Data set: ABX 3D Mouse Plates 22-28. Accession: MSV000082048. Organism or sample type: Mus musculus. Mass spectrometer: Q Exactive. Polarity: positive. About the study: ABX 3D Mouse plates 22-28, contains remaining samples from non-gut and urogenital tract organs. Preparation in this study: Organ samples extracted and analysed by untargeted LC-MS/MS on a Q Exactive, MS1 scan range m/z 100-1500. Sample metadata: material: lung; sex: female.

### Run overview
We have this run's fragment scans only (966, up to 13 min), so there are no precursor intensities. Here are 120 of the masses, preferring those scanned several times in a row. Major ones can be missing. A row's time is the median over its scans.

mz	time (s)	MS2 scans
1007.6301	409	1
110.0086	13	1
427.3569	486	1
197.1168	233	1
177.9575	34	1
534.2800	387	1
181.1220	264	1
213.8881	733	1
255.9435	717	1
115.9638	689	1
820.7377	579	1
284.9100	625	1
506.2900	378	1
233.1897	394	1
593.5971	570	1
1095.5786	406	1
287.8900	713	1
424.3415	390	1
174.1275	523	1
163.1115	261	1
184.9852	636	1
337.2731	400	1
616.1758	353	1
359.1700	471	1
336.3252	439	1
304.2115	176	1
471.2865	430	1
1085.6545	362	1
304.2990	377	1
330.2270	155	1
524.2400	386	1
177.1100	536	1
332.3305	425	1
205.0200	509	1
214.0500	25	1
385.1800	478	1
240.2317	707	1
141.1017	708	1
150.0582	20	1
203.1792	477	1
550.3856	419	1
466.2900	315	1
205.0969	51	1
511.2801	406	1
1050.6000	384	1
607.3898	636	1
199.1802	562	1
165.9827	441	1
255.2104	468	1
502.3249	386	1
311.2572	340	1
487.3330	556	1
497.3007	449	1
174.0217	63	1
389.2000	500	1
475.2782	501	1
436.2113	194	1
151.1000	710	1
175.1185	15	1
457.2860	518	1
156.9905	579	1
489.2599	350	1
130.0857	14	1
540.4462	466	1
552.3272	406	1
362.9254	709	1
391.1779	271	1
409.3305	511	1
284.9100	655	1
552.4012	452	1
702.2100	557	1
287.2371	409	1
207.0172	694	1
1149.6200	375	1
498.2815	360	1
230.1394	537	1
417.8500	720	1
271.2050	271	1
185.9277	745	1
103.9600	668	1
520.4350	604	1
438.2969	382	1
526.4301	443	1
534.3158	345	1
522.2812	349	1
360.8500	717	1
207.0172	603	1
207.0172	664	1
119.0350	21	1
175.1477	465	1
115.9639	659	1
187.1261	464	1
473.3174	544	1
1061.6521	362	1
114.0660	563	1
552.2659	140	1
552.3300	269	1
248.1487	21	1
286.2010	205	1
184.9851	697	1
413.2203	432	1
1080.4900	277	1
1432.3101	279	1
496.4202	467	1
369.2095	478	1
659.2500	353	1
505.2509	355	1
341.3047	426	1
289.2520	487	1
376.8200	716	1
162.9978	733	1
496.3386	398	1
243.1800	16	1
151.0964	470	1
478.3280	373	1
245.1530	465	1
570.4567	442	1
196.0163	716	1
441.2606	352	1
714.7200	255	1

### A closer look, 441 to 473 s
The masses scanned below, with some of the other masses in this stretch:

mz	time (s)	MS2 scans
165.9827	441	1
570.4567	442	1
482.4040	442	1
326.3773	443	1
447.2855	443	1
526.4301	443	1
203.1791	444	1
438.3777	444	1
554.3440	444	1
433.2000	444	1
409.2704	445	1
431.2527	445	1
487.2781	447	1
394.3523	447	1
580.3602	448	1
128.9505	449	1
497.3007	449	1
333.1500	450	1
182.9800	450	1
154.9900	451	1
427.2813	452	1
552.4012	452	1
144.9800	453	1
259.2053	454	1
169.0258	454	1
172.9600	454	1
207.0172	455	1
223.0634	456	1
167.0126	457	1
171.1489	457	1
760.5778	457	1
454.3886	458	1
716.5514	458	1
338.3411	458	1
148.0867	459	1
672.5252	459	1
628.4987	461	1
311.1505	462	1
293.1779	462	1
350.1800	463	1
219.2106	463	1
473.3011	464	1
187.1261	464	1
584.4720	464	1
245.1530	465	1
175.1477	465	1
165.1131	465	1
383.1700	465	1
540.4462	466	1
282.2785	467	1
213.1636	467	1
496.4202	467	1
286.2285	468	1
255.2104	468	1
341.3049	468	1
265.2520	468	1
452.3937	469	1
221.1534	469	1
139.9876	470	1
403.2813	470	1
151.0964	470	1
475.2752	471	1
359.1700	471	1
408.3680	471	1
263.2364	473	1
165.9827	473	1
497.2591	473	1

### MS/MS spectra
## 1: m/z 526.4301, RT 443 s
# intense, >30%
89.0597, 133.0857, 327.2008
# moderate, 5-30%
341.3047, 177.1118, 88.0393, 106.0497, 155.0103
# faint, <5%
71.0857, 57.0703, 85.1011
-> Assigned product ions: 327.2008 C14H31O8+, 71.0857 C5H11+, 57.0703 C4H9+. C27H60NO8+; most likely C27H56O8 as [M+NH4]+. No structure assigned. Confidence 0.80.
Chance of each structure for C27H56O8 [M+NH4]+:
- CCCCCCCCCCCCCOCCOCCOCCOCCOCCOCCOCCO 0.22
- CCCCCCCCCCCC(C)OCCOCCOCCOCCOCCOCCOCCO (in silico) 0.06
- CC(C)CCCCCCCCCCOCCOCCOCCOCCOCCOCCOCCO 0.04
- not listed 0.68

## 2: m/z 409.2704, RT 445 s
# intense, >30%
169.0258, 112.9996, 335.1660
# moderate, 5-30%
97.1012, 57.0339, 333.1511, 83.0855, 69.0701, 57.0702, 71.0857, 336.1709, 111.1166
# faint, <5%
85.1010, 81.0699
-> C20H42O6P+; most likely C20H41O6P as [M+H]+. No structure assigned. This scan alone may not settle the call. Confidence 0.84.
Chance of each structure for C20H41O6P [M+H]+:
- CCCCCCCCCCCCCCCC1OCC(COP(=O)(O)OC)O1 (in silico) 0.15
- not listed 0.85

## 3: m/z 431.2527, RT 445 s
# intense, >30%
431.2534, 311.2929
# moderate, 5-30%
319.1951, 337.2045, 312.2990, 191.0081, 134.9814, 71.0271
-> Appears at about the same time as scan 2, and together they fit one molecule, C20H41O6P, as [M+H]+ there and [M+Na]+ here. That would make the ion C20H41NaO6P+.

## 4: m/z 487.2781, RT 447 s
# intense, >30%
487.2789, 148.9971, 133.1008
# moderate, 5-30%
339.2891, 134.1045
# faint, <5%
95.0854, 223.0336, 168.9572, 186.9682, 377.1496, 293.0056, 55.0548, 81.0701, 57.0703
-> Assigned ions: 148.9971 C2H7NaO4P+, 133.1008 C10H13+. Best ion formula, uncertain: C23H45NaO7P+. Confidence 0.63.

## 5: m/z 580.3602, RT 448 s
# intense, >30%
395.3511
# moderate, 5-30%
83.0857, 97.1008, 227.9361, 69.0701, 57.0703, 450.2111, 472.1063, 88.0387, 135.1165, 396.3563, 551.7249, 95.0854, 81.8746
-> Peaks explained: 395.3511 C25H47O3+, 83.0857 C6H11+. Best ion formula, uncertain: C28H55NO9P+. Confidence 0.84.

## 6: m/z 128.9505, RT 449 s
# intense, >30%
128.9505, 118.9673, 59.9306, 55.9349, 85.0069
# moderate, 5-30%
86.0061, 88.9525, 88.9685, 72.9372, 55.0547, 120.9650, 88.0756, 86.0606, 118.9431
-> Likely inorganic or metal-containing ion. Confidence 0.80.

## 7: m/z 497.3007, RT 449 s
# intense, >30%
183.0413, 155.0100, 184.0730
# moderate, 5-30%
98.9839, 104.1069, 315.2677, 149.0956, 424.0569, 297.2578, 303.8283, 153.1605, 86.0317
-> Small ions: 149.0956 C10H13O+, 104.1069 C5H14NO+. Formula: undetermined. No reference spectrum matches.

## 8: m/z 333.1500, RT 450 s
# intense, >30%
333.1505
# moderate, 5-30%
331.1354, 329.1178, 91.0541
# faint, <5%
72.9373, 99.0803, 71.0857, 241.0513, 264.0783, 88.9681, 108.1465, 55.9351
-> Likely iron adduct ion: FeC18H29O2+. Confidence 0.58.

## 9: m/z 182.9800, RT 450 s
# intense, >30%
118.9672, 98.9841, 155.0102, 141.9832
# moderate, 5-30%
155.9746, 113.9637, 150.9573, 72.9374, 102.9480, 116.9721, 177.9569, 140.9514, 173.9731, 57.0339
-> Likely inorganic or metal-containing ion. Confidence 0.80.

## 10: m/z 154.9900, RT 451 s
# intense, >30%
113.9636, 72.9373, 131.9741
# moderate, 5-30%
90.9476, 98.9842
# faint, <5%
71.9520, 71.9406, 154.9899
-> Likely inorganic or metal-containing ion. Confidence 0.80.

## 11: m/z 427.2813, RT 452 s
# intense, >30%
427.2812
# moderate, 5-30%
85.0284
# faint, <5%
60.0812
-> Best ion formula, uncertain: C25H40NaO4+. This scan alone may not settle the call. Confidence 0.75.

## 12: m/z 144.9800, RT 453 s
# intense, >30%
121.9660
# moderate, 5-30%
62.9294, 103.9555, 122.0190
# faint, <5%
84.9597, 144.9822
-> Likely inorganic or metal-containing ion. Confidence 0.80.

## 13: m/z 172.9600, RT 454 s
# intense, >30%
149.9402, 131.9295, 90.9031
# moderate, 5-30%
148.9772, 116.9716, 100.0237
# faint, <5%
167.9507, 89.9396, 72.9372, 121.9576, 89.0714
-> Likely inorganic or metal-containing ion. Confidence 0.80.

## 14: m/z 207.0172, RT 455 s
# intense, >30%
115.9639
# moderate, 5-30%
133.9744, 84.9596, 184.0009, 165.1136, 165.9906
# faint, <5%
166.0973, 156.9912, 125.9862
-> Likely inorganic or metal-containing ion. This scan alone may not settle the call. Confidence 0.78.

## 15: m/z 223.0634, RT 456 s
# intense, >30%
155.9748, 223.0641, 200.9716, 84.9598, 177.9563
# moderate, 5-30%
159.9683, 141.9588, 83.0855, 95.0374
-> Likely inorganic or metal-containing ion. Confidence 0.80.

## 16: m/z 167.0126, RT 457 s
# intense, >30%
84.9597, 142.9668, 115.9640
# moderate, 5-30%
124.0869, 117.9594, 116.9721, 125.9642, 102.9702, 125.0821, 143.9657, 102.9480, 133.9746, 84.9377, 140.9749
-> Likely inorganic or metal-containing ion. Confidence 0.80.

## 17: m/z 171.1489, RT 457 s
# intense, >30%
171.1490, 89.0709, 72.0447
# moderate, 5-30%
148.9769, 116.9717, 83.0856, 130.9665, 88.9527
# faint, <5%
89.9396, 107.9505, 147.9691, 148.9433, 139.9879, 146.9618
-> Assigned product ions: 89.0709 C3H9N2O+, 83.0856 C6H11+, 72.0447 C3H6NO+. Tentatively 3-Cyclohexyl-1,1-dimethylurea, CN(C)C(=O)NC1CCCCC1 (C9H18N2O, [M+H]+). Confidence 0.57.
Chance of each structure for C9H18N2O [M+H]+:
- 3-Cyclohexyl-1,1-dimethylurea, CN(C)C(=O)NC1CCCCC1 0.57
- not listed 0.43

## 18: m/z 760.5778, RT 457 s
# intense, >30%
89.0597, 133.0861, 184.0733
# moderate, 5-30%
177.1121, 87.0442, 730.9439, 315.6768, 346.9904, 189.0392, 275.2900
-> Small ions: 133.0861 C6H13O3+, 89.0597 C4H9O2+, 87.0442 C4H7O2+. Formula: undetermined. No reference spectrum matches.

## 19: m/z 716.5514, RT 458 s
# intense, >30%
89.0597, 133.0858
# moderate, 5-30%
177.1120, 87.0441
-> Fragments: 177.1120 C8H17O4+, 133.0858 C6H13O3+, 89.0597 C4H9O2+, 87.0441 C4H7O2+. C36H78NO12+; most likely C36H74O12 as [M+NH4]+. No structure assigned. Confidence 0.76. Class: Organooxygen compounds.
Chance of each structure for C36H74O12 [M+NH4]+:
- CCCCCCCCCCCCCCOCCOCCOCCOCCOCCOCCOCCOCCOCCOCCOCCO 0.46
- not listed 0.54

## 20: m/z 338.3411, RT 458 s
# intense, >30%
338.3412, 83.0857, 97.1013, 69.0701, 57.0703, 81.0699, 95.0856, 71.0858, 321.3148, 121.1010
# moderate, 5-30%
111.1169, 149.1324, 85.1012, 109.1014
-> Neutral losses: NH3 to 321.3148. C22H44NO+; most likely C22H43NO as [M+H]+. No structure assigned. Confidence 0.92. Class: Fatty Acyls.

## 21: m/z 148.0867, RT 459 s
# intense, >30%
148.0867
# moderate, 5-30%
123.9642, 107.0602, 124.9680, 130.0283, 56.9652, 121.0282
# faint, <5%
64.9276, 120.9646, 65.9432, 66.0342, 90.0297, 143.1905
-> Assigned ions: 107.0602 C6H7N2+, 66.0342 C4H4N+. Best ion formula, uncertain: C8H10N3+.

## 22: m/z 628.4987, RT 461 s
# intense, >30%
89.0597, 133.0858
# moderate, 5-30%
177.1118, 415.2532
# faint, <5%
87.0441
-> Assigned product ions: 133.0858 C6H13O3+, 89.0597 C4H9O2+. [M+NH4]+ of C32H66O10; a weak lead is CCCCCCCCCCCCCCOCCOCCOCCOCCOCCOCCOCCOCCOCCO or something close to it. Confidence 0.66. Class: Organooxygen compounds.

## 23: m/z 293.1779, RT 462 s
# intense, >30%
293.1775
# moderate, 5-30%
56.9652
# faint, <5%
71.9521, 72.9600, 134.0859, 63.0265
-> Likely inorganic or metal-containing ion. Confidence 0.80.

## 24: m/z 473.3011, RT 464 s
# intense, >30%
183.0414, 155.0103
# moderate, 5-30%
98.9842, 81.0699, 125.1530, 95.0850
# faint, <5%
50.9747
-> Small ions: 95.0850 C7H11+, 81.0699 C6H9+. Tentative formulas, best first: C25H46O6P+ 0.39. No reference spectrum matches.

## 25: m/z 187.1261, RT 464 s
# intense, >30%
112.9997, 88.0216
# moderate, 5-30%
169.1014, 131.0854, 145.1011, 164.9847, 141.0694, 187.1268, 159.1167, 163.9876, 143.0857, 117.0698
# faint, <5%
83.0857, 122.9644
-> Best ion formula, uncertain: C9H19N2S+. This scan alone may not settle the call. Much of the strong signal is not assigned to this ion.

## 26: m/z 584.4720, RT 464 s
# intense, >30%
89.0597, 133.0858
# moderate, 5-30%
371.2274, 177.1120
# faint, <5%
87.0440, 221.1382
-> Peaks explained: 371.2274 C16H35O9+, 177.1120 C8H17O4+, 133.0858 C6H13O3+, 89.0597 C4H9O2+. [M+NH4]+ of C30H62O9; a weak lead is CCCCCCCCCCCCCCOCCOCCOCCOCCOCCOCCOCCOCCO or something close to it. Confidence 0.60. Class: Organooxygen compounds.

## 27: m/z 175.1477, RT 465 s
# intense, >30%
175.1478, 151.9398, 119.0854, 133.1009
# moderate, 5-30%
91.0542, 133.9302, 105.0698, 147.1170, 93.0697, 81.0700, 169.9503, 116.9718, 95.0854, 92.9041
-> Neutral losses: C2H4 to 147.1170, C3H6 to 133.1009, C4H8 to 119.0854. Peaks explained: 133.1009 C10H13+, 119.0854 C9H11+, 105.0698 C8H9+, 91.0542 C7H7+. Composition C13H19+; not identified further. Confidence 1.00.

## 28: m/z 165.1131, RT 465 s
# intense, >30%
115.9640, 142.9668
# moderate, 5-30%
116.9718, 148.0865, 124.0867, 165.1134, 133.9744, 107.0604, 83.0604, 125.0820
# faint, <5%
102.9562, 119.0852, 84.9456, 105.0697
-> Neutral losses: NH3 to 148.0865. Assigned ions: 148.0865 C8H10N3+, 125.0820 C5H9N4+, 124.0867 C6H10N3+, 107.0604 C6H7N2+, 83.0604 C4H7N2+. Best ion formula, uncertain: C8H13N4+. Much of the strong signal is not assigned to this ion.

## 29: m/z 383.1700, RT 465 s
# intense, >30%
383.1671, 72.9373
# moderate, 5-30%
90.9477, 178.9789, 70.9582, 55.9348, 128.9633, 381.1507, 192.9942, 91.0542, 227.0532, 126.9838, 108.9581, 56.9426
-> Likely iron adduct ion: FeC13H33N3O6+. Confidence 0.82.

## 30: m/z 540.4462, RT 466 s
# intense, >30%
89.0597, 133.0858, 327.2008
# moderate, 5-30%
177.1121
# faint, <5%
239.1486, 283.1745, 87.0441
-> [M+NH4]+ of C28H58O8; a weak lead is CCCCCCCCCCCCCCOCCOCCOCCOCCOCCOCCOCCO or something close to it. Confidence 0.61. Class: Organooxygen compounds.

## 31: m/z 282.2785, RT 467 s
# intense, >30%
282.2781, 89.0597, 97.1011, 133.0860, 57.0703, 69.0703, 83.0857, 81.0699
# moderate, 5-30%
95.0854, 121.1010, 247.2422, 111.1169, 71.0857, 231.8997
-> Neutral losses: H2O + NH3 to 247.2422. Peaks explained: 97.1011 C7H13+, 95.0854 C7H11+, 83.0857 C6H11+, 81.0699 C6H9+, 69.0703 C5H9+, 57.0703 C4H9+. Composition C18H36NO+; not identified further. Confidence 1.00. Class: Fatty Acyls.

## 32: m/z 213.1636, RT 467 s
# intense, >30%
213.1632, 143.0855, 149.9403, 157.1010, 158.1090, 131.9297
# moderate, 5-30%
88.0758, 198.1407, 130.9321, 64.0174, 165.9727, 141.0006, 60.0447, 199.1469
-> Neutral losses: C4H8 to 157.1010. Composition C16H21+; not identified further. This scan alone may not settle the call.

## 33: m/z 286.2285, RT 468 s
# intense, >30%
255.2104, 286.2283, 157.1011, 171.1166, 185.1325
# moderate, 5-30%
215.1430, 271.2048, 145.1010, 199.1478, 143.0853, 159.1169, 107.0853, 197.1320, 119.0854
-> Small ions: 171.1166 C13H15+, 159.1169 C12H15+, 157.1011 C12H13+, 145.1010 C11H13+, 143.0853 C11H11+. Formula: undetermined. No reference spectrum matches.

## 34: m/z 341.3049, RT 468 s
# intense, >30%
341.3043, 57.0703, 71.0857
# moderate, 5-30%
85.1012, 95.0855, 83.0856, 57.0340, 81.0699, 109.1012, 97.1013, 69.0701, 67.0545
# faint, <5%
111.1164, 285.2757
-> Assigned product ions: 71.0857 C5H11+, 57.0703 C4H9+. Likely the lipid MG 18:0 (C21H42O4, [M+H-H2O]+). Confidence 0.81.

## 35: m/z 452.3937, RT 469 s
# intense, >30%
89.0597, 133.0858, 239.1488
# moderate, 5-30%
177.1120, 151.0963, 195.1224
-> Fragments: 239.1488 C10H23O6+, 151.0963 C6H15O4+. Likely CCCCCCCCCCCCCCOCCOCCOCCOCCOCCO or a close isomer (C24H50O6, [M+NH4]+). Confidence 0.75. Class: Organooxygen compounds.

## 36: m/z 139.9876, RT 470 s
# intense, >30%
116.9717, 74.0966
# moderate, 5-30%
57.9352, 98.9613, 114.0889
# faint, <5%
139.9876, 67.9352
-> Likely inorganic or metal-containing ion. This scan alone may not settle the call. Confidence 0.78.

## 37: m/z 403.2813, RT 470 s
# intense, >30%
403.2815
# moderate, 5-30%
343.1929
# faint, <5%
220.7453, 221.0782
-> Best ion formula, uncertain: C23H40NaO4+. This scan alone may not settle the call.

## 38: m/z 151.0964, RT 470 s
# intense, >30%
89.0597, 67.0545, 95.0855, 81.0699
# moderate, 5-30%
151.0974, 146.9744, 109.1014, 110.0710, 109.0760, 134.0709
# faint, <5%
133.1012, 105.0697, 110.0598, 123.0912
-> Fragment formulas: 89.0597 C4H9O2+, 67.0545 C5H7+. [M+H]+ of C6H14O4, probably Triethylene glycol, OCCOCCOCCO. Confidence 0.80.
Chance of each structure for C6H14O4 [M+H]+:
- Triethylene glycol, OCCOCCOCCO 0.80
- not listed 0.20

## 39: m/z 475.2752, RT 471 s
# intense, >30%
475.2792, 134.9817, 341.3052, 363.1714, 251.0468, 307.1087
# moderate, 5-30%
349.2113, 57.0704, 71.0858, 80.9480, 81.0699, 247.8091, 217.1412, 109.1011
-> Small ions: 109.1011 C8H13+, 81.0699 C6H9+, 71.0858 C5H11+. Formula: undetermined. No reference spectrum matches.

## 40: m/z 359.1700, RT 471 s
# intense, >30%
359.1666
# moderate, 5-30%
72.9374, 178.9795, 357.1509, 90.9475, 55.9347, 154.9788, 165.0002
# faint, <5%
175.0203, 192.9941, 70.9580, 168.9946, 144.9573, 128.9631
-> Likely iron adduct ion: FeC17H35O2S+. Confidence 0.81.

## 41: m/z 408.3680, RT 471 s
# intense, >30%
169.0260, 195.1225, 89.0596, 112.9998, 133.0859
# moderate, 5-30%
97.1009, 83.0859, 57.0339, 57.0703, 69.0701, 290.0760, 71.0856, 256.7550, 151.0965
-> Peaks explained: 195.1225 C8H19O5+, 97.1009 C7H13+, 83.0859 C6H11+, 57.0339 C3H5O+. Best ion formula, uncertain: C22H50NO5+. Confidence 0.66. Class: Organooxygen compounds.
Chance of each structure for C22H46O5 [M+NH4]+:
- 2-[2-[2-(2-tetradecoxyethoxy)ethoxy]ethoxy]ethanol, CCCCCCCCCCCCCCOCCOCCOCCOCCO 0.28
- CCCCCCCCCCCCC(C)OCCOCCOCCOCCO (in silico) 0.03
- not listed 0.69

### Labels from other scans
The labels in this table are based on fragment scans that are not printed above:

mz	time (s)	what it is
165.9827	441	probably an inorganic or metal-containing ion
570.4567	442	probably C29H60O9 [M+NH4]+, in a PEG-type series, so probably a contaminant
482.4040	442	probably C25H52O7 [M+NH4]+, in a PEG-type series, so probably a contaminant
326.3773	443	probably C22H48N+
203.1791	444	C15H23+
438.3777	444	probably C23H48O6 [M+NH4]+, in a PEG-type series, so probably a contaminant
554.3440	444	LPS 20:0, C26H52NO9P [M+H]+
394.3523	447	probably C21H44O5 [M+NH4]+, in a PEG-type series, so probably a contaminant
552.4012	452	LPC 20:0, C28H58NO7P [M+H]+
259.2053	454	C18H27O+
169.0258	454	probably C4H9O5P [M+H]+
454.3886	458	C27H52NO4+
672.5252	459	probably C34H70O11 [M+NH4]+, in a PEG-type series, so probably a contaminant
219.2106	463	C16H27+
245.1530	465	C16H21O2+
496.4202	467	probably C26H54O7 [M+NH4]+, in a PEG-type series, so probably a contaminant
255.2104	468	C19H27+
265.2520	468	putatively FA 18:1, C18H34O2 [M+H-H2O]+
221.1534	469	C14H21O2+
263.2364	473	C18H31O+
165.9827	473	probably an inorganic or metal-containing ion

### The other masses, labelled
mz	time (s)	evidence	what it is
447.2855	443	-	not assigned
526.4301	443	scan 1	probably C27H56O8 [M+NH4]+, in a PEG-type series, so probably a contaminant
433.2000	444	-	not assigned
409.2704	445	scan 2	probably C20H41O6P [M+H]+
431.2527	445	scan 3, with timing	probably [M+Na]+ of the molecule that gives 409.2704 (C20H41O6P)
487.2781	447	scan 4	tentatively C23H45NaO7P+
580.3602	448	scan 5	tentatively C28H55NO9P+
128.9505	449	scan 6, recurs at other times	probably an inorganic or metal-containing ion (perhaps background, or a peak's tail)
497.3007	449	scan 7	not assigned
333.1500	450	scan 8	probably an iron adduct ion
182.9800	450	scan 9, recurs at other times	probably an inorganic or metal-containing ion (perhaps background, or a peak's tail)
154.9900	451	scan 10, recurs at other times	probably an inorganic or metal-containing ion (perhaps background, or a peak's tail)
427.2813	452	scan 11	tentatively C25H40NaO4+
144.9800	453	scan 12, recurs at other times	probably an inorganic or metal-containing ion (perhaps background, or a peak's tail)
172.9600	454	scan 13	probably an inorganic or metal-containing ion
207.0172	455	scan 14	probably an inorganic or metal-containing ion
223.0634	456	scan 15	probably an inorganic or metal-containing ion
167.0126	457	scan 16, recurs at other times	probably an inorganic or metal-containing ion (perhaps background, or a peak's tail)
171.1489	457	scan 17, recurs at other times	tentatively 3-Cyclohexyl-1,1-dimethylurea, C9H18N2O [M+H]+ (perhaps background, or a peak's tail)
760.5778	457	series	probably a PEG-type polymer or detergent, in a series with steps of C2H4O
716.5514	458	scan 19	probably C36H74O12 [M+NH4]+, in a PEG-type series, so probably a contaminant
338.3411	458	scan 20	probably C22H43NO [M+H]+
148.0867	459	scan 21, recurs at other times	tentatively C8H10N3+ (perhaps background, or a peak's tail)
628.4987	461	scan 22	tentatively CCCCCCCCCCCCCCOCCOCCOCCOCCOCCOCCOCCOCCOCCO or an isomer, C32H66O10 [M+NH4]+, usually a lab contaminant
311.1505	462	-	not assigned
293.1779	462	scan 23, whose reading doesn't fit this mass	not assigned
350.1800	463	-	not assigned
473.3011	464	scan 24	not assigned
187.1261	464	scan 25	tentatively C9H19N2S+ (the spectrum may be mixed)
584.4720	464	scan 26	tentatively CCCCCCCCCCCCCCOCCOCCOCCOCCOCCOCCOCCOCCO or an isomer, C30H62O9 [M+NH4]+, usually a lab contaminant
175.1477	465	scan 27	C13H19+
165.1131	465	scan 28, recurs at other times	tentatively C8H13N4+ (the spectrum may be mixed) (perhaps background, or a peak's tail)
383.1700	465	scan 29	probably an iron adduct ion
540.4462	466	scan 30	tentatively CCCCCCCCCCCCCCOCCOCCOCCOCCOCCOCCOCCO or an isomer, C28H58O8 [M+NH4]+, usually a lab contaminant
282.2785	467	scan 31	C18H36NO+
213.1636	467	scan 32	probably C16H21+
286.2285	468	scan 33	not assigned
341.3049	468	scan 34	likely MG 18:0, C21H42O4 [M+H-H2O]+
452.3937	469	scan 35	likely CCCCCCCCCCCCCCOCCOCCOCCOCCOCCO or an isomer, C24H50O6 [M+NH4]+, usually a lab contaminant
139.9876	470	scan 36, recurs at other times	probably an inorganic or metal-containing ion (perhaps background, or a peak's tail)
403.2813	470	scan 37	tentatively C23H40NaO4+
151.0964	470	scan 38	likely Triethylene glycol, C6H14O4 [M+H]+, usually a lab contaminant
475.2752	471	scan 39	not assigned
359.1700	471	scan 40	probably an iron adduct ion
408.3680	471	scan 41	tentatively C22H50NO5+, in a PEG-type series, so probably a contaminant
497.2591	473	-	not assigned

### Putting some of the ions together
- At 445 s, 2 masses probably come from one molecule, C20H41O6P: 409.2704 [M+H]+ and 431.2527 [M+Na]+.